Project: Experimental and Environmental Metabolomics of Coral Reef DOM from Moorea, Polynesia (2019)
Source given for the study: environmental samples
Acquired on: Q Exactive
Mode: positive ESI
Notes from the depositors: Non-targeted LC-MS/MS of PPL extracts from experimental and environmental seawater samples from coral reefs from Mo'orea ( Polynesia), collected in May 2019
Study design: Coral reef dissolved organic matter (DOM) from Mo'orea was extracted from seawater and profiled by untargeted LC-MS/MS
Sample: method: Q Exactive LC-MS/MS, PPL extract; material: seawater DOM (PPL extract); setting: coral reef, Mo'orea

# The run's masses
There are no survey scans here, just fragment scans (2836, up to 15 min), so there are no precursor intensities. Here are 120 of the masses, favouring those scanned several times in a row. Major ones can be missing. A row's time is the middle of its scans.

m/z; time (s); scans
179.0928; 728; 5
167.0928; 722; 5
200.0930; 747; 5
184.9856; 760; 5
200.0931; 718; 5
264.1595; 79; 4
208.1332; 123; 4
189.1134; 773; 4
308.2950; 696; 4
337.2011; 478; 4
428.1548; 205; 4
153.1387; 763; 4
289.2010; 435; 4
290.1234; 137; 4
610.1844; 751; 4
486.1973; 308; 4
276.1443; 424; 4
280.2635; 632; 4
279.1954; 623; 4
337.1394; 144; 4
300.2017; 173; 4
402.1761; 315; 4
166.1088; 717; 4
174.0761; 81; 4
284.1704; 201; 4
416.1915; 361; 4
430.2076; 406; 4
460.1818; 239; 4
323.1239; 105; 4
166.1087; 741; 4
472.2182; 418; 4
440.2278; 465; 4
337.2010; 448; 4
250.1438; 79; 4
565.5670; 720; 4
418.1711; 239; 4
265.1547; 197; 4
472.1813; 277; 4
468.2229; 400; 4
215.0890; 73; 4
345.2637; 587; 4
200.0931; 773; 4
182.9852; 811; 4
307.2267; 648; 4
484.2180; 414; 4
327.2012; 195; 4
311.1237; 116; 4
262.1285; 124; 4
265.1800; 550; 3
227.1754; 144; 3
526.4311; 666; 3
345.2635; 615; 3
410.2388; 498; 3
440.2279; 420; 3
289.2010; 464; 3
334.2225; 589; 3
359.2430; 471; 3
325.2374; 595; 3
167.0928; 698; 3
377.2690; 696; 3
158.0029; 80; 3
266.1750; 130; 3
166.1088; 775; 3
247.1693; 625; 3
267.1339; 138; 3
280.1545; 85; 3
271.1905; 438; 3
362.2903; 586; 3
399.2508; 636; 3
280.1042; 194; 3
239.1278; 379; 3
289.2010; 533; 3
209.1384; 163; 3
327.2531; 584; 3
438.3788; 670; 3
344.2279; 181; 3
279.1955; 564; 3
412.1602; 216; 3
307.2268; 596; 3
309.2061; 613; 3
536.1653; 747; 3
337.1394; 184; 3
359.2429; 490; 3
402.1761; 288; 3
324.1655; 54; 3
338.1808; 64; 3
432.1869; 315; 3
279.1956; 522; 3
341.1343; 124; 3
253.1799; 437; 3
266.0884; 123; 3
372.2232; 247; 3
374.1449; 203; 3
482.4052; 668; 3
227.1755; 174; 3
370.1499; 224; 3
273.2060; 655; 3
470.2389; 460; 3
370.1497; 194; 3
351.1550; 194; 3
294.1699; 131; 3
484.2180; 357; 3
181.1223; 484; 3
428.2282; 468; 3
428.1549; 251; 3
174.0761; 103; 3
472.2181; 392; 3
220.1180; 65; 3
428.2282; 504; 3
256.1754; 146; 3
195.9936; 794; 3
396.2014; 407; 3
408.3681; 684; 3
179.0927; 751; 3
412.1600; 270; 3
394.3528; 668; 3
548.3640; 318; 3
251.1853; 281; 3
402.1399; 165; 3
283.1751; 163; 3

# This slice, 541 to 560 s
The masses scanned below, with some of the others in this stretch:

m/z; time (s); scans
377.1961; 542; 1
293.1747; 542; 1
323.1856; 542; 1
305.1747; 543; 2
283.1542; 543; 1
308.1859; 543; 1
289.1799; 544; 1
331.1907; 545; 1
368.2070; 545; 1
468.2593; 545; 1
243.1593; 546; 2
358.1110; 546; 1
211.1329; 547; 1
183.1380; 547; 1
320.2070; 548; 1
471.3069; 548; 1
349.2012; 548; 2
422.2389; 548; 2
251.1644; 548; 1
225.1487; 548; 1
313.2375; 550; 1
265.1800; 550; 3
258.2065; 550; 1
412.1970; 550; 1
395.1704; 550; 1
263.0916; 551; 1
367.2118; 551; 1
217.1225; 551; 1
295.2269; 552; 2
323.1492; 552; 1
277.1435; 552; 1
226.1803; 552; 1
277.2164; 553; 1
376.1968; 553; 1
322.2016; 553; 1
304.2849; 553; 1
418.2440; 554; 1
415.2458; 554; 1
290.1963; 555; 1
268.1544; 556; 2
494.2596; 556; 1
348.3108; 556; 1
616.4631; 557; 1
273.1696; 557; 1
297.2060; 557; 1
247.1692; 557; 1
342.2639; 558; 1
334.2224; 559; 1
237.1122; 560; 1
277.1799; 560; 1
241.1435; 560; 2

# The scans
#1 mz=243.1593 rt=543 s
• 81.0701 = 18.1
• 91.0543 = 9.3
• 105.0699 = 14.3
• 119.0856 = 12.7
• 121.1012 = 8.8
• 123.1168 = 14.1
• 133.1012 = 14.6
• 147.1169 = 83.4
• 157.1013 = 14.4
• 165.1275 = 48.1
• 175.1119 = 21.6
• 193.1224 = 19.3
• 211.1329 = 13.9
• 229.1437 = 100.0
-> Losses from the precursor: CH4O to 211.1329. A weak lead: FA 12:2;O2 methyl ester, C13H22O4, [M+H]+.

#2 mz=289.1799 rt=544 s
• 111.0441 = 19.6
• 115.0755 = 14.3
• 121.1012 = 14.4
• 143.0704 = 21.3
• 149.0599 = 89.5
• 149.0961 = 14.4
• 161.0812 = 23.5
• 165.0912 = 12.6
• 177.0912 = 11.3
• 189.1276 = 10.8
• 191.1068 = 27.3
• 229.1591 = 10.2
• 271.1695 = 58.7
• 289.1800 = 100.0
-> Composition C18H25O3+; not identified further.

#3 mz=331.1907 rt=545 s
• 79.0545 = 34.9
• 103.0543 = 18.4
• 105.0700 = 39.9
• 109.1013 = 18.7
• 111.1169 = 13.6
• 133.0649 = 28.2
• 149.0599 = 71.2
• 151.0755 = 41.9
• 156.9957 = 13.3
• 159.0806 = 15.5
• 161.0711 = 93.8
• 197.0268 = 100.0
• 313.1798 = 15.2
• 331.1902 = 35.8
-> Losses from the precursor: H2O to 313.1798. Composition C20H27O4+; not identified further.

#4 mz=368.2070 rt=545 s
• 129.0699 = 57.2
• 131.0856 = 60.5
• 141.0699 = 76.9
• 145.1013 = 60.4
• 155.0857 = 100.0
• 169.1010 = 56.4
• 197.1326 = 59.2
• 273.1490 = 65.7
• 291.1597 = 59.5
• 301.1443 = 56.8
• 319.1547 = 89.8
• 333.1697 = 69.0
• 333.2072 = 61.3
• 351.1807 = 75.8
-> Ion C19H30NO6+, likely [M+NH4]+ of C19H26O6; structure open.

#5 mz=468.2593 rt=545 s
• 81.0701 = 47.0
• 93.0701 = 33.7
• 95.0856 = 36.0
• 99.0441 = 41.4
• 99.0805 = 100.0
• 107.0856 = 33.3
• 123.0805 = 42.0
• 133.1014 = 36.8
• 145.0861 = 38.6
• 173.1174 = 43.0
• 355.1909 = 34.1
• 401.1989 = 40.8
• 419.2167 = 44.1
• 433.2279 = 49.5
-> Ion formula probably C24H38NO8+.

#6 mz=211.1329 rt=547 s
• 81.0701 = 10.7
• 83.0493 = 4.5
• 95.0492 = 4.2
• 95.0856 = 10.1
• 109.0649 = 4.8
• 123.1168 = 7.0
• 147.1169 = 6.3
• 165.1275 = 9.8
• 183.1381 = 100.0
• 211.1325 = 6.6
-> Composition C12H19O3+; not identified further.

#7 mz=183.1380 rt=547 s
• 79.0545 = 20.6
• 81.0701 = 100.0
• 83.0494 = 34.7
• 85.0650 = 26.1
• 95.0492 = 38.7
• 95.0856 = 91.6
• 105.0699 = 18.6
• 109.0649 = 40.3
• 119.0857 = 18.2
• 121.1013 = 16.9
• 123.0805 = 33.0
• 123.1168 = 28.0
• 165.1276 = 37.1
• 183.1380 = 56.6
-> Composition C11H19O2+; not identified further.

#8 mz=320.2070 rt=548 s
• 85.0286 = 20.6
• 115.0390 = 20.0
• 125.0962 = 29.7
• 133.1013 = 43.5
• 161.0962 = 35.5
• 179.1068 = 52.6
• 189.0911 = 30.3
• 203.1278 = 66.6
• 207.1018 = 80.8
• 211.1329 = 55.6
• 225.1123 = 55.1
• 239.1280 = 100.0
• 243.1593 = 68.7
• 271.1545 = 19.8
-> Ion C15H30NO6+, likely [M+NH4]+ of C15H26O6; structure open.

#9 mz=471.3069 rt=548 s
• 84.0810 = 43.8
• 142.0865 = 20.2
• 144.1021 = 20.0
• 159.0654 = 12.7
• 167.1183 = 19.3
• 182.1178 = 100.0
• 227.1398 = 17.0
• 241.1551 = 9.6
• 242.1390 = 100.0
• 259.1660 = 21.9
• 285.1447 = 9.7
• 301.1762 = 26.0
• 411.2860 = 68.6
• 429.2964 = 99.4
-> Losses from the precursor: C2H2O to 429.2964, C2H4O2 to 411.2860. Ion C24H43N2O7+, likely [M+H]+ of C24H42N2O7; structure open. Class: Carboxylic acids and derivatives.

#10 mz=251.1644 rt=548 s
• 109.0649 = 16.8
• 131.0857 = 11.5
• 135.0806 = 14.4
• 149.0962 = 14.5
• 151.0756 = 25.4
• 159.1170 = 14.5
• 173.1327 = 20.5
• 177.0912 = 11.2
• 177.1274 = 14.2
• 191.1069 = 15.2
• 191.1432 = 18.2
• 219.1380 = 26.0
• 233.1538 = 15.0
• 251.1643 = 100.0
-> Level 3: related to the [M+H-H2O]+ ion of Walleminone, C=C1CC(O)C(O)C(C)C(=O)CC2C1CC2(C)C, with +O (+15.9949 Da). Ion formula C15H23O3+. The scaffold is a hypothesis.

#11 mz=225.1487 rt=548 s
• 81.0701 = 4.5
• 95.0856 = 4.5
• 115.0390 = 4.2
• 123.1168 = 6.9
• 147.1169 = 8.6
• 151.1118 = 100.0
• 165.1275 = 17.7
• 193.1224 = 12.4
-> Comes out with scan 1, and together they fit one molecule, C13H22O4, as [M+H]+ there and [M+H-H2O]+ here. The ion is then C13H21O3+.

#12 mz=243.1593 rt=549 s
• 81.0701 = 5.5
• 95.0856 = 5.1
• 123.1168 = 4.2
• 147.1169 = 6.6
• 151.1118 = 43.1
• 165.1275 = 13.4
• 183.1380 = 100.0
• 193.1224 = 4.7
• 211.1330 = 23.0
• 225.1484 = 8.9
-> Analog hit: Methyl jasmonate | CCC=CCC1C(=O)CCC1CC(=O)OC | [M+H]+ | delta +18.0106 | +H2O. That gives C13H23O4+. The link is tentative.

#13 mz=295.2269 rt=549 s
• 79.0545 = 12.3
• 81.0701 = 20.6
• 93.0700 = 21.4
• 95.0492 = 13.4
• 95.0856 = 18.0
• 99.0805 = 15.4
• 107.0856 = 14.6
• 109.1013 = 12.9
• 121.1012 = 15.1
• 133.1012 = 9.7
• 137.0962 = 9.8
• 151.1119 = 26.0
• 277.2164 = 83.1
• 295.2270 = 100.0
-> Composition C18H31O3+; not identified further.

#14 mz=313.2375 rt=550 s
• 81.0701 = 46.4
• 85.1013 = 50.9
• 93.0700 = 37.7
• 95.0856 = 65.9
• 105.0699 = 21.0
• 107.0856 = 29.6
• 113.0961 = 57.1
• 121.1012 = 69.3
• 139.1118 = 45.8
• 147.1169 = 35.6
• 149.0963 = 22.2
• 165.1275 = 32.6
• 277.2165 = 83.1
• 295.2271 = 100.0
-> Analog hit: FA 18:2;O3 | [M+H-H2O]+ | delta +2.0157 | +H2. Ion formula C18H33O4+. The link is tentative.

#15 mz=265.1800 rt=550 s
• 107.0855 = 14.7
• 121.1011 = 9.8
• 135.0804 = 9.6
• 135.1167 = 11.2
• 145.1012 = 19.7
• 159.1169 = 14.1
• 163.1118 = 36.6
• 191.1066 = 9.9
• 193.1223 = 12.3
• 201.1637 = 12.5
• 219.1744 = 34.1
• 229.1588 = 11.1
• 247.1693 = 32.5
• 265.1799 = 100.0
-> Composition C16H25O3+; not identified further.

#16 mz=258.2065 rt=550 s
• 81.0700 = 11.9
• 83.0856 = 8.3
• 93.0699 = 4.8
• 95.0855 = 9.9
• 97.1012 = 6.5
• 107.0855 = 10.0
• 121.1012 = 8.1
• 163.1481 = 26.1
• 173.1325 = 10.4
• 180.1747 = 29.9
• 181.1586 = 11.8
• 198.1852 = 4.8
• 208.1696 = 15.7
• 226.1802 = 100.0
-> Composition C14H28NO3+; not identified further. Class: Fatty Acyls.

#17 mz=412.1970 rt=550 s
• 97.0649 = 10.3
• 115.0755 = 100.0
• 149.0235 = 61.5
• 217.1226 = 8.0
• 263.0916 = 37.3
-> Ion C20H30NO8+, likely [M+NH4]+ of C20H26O8; structure open.

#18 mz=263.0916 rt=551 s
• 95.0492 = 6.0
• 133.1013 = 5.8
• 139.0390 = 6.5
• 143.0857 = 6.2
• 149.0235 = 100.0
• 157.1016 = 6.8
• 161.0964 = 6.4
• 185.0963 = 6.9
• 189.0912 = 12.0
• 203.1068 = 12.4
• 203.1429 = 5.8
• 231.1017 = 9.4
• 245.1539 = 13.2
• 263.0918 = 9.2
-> Losses from the precursor: C2H2O3 to 189.0912. Ion formula probably C14H15O5+.

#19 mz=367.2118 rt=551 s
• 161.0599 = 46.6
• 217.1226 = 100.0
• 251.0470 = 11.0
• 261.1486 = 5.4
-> Ion formula probably C20H31O6+.

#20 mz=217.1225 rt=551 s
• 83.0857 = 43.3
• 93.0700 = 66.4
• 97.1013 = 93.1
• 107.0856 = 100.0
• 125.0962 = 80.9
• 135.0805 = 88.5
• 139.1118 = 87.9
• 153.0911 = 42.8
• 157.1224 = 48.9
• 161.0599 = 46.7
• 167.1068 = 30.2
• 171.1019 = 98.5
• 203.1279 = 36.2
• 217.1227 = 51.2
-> Composition C14H17O2+; not identified further.

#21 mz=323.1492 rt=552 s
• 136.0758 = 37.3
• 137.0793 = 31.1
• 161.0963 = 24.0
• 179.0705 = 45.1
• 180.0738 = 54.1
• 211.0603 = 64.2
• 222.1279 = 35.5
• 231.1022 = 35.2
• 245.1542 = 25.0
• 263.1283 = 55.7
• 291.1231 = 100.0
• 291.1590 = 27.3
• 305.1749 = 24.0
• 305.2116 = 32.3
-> Composition C17H23O6+; not identified further.

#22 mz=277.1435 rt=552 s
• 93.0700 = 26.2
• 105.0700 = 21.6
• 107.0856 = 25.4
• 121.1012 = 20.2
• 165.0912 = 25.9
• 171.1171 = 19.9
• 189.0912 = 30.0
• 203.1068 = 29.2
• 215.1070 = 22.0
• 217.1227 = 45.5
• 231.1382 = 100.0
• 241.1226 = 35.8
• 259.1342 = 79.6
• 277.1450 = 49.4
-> Composition C16H21O4+; not identified further.

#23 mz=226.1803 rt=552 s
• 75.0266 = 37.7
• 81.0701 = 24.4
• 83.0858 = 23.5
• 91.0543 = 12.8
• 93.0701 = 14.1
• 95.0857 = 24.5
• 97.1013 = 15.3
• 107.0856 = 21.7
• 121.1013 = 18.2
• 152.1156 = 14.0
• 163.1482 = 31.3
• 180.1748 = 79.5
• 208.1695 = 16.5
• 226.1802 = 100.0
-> Composition C13H24NO2+; not identified further.

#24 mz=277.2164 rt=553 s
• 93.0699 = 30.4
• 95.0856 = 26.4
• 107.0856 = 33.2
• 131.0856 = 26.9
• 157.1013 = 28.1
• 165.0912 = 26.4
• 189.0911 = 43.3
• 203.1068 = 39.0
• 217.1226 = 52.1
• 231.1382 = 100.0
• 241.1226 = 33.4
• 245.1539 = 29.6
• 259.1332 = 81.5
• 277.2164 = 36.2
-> Composition C18H29O2+; not identified further.

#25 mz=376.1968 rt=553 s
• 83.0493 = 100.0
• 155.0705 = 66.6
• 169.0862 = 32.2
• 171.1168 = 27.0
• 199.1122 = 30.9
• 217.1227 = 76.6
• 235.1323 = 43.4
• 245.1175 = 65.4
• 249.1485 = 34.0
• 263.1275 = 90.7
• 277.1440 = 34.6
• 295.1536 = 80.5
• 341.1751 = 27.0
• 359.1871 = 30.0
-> Ion formula probably C17H30NO8+.

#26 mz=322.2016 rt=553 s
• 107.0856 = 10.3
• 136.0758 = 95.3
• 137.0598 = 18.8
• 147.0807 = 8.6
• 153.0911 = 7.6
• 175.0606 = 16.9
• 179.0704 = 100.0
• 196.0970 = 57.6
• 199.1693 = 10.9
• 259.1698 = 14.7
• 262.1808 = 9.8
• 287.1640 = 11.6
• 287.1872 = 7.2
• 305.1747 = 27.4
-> Composition C18H28NO4+; not identified further.

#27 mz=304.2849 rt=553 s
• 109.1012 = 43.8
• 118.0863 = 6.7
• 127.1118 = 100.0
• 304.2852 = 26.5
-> Ion C17H38NO3+, likely [M+NH4]+ of C17H34O3; structure open.

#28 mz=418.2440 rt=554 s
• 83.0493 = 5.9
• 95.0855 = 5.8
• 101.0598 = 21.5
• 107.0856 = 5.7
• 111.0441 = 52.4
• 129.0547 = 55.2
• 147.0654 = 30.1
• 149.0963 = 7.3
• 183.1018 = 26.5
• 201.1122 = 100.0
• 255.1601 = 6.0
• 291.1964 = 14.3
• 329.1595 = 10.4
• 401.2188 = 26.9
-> Composition C20H36NO8+; not identified further.

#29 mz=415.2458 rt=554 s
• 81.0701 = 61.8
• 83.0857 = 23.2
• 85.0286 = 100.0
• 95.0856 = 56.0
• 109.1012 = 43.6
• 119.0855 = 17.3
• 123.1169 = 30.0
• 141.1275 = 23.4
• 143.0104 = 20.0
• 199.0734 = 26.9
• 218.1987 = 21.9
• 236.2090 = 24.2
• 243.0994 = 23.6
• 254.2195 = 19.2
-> Ion formula probably C23H36NaO5+. Another ion of the same compound would help confirm this.

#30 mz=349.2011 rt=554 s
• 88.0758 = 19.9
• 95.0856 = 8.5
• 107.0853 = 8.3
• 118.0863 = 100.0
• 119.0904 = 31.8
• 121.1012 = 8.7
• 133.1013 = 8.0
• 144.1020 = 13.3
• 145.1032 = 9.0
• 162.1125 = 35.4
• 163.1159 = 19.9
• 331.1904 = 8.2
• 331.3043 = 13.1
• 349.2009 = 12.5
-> Ion C20H29O5+, likely [M+H]+ of C20H28O5; structure open.

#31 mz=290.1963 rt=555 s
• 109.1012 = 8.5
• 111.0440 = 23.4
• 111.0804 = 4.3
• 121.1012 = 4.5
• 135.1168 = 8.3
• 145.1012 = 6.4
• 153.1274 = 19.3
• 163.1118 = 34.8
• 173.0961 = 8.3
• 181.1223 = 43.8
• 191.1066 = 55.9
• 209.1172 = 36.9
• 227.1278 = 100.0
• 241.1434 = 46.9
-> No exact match. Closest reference: 4-Oxododecanedioic acid, O=C(O)CCCCCCCC(=O)CCC(=O)O ([M+NH4]+ 262.1649), shifted by +28.0313 (+C2H4). Likely C14H24O5, observed as [M+NH4]+. The scaffold is a hypothesis.

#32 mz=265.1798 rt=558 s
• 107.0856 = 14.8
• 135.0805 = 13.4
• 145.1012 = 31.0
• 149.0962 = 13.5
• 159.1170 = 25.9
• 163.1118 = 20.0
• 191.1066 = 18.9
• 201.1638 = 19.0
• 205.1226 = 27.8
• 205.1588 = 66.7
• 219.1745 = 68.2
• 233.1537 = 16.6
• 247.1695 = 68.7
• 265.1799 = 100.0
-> Composition C16H25O3+; not identified further.

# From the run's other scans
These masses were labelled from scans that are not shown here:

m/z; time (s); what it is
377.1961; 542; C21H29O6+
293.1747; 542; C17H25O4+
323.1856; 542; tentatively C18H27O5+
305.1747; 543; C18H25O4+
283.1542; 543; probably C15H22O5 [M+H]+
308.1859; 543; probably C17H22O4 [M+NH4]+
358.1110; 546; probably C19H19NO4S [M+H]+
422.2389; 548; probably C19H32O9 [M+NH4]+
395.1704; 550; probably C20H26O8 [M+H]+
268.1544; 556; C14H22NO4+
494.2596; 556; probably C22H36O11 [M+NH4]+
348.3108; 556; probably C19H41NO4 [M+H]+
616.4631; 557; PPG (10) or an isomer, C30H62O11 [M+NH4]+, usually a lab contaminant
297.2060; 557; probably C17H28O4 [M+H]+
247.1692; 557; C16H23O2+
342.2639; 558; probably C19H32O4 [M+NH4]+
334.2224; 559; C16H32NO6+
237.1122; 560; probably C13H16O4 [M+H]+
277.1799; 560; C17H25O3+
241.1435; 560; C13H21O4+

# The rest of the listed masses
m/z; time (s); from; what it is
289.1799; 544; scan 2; C18H25O3+
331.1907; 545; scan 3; C20H27O4+
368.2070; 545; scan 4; probably C19H26O6 [M+NH4]+
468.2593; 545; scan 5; tentatively C24H38NO8+
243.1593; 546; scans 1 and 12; tentatively FA 12:2;O2 methyl ester, C13H22O4 [M+H]+
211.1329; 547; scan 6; C12H19O3+
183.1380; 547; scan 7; C11H19O2+
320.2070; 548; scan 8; probably C15H26O6 [M+NH4]+
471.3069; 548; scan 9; probably C24H42N2O7 [M+H]+
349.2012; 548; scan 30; probably C20H28O5 [M+H]+
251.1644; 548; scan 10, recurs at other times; C15H23O3+ (perhaps background, or a peak's tail)
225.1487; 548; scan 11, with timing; probably [M+H-H2O]+ of the molecule that gives 243.1593 (tentatively FA 12:2;O2 methyl ester)
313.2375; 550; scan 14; C18H33O4+
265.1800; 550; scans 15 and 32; C16H25O3+
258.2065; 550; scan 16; C14H28NO3+
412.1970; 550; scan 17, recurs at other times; probably C20H26O8 [M+NH4]+ (perhaps background, or a peak's tail)
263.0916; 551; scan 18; tentatively C14H15O5+
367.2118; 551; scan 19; tentatively C20H31O6+
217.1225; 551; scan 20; C14H17O2+
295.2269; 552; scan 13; C18H31O3+
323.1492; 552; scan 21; C17H23O6+
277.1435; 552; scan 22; C16H21O4+
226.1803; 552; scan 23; C13H24NO2+
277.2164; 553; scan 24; probably C18H29O2+
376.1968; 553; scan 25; tentatively C17H30NO8+
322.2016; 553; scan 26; C18H28NO4+
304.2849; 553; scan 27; probably C17H34O3 [M+NH4]+
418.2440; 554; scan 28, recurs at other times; C20H36NO8+ (perhaps background, or a peak's tail)
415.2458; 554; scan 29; tentatively C23H36NaO5+
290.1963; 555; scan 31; probably C14H24O5 [M+NH4]+
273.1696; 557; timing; probably [M+H]+ of the molecule that gives 290.1963 (C14H24O5)

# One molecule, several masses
- At 546 s, 2 masses probably come from one molecule, tentatively FA 12:2;O2 methyl ester (C13H22O4): 243.1593 [M+H]+ and 225.1487 [M+H-H2O]+.
- At 555 s, 2 masses probably come from one molecule, C14H24O5: 290.1963 [M+NH4]+ and 273.1696 [M+H]+.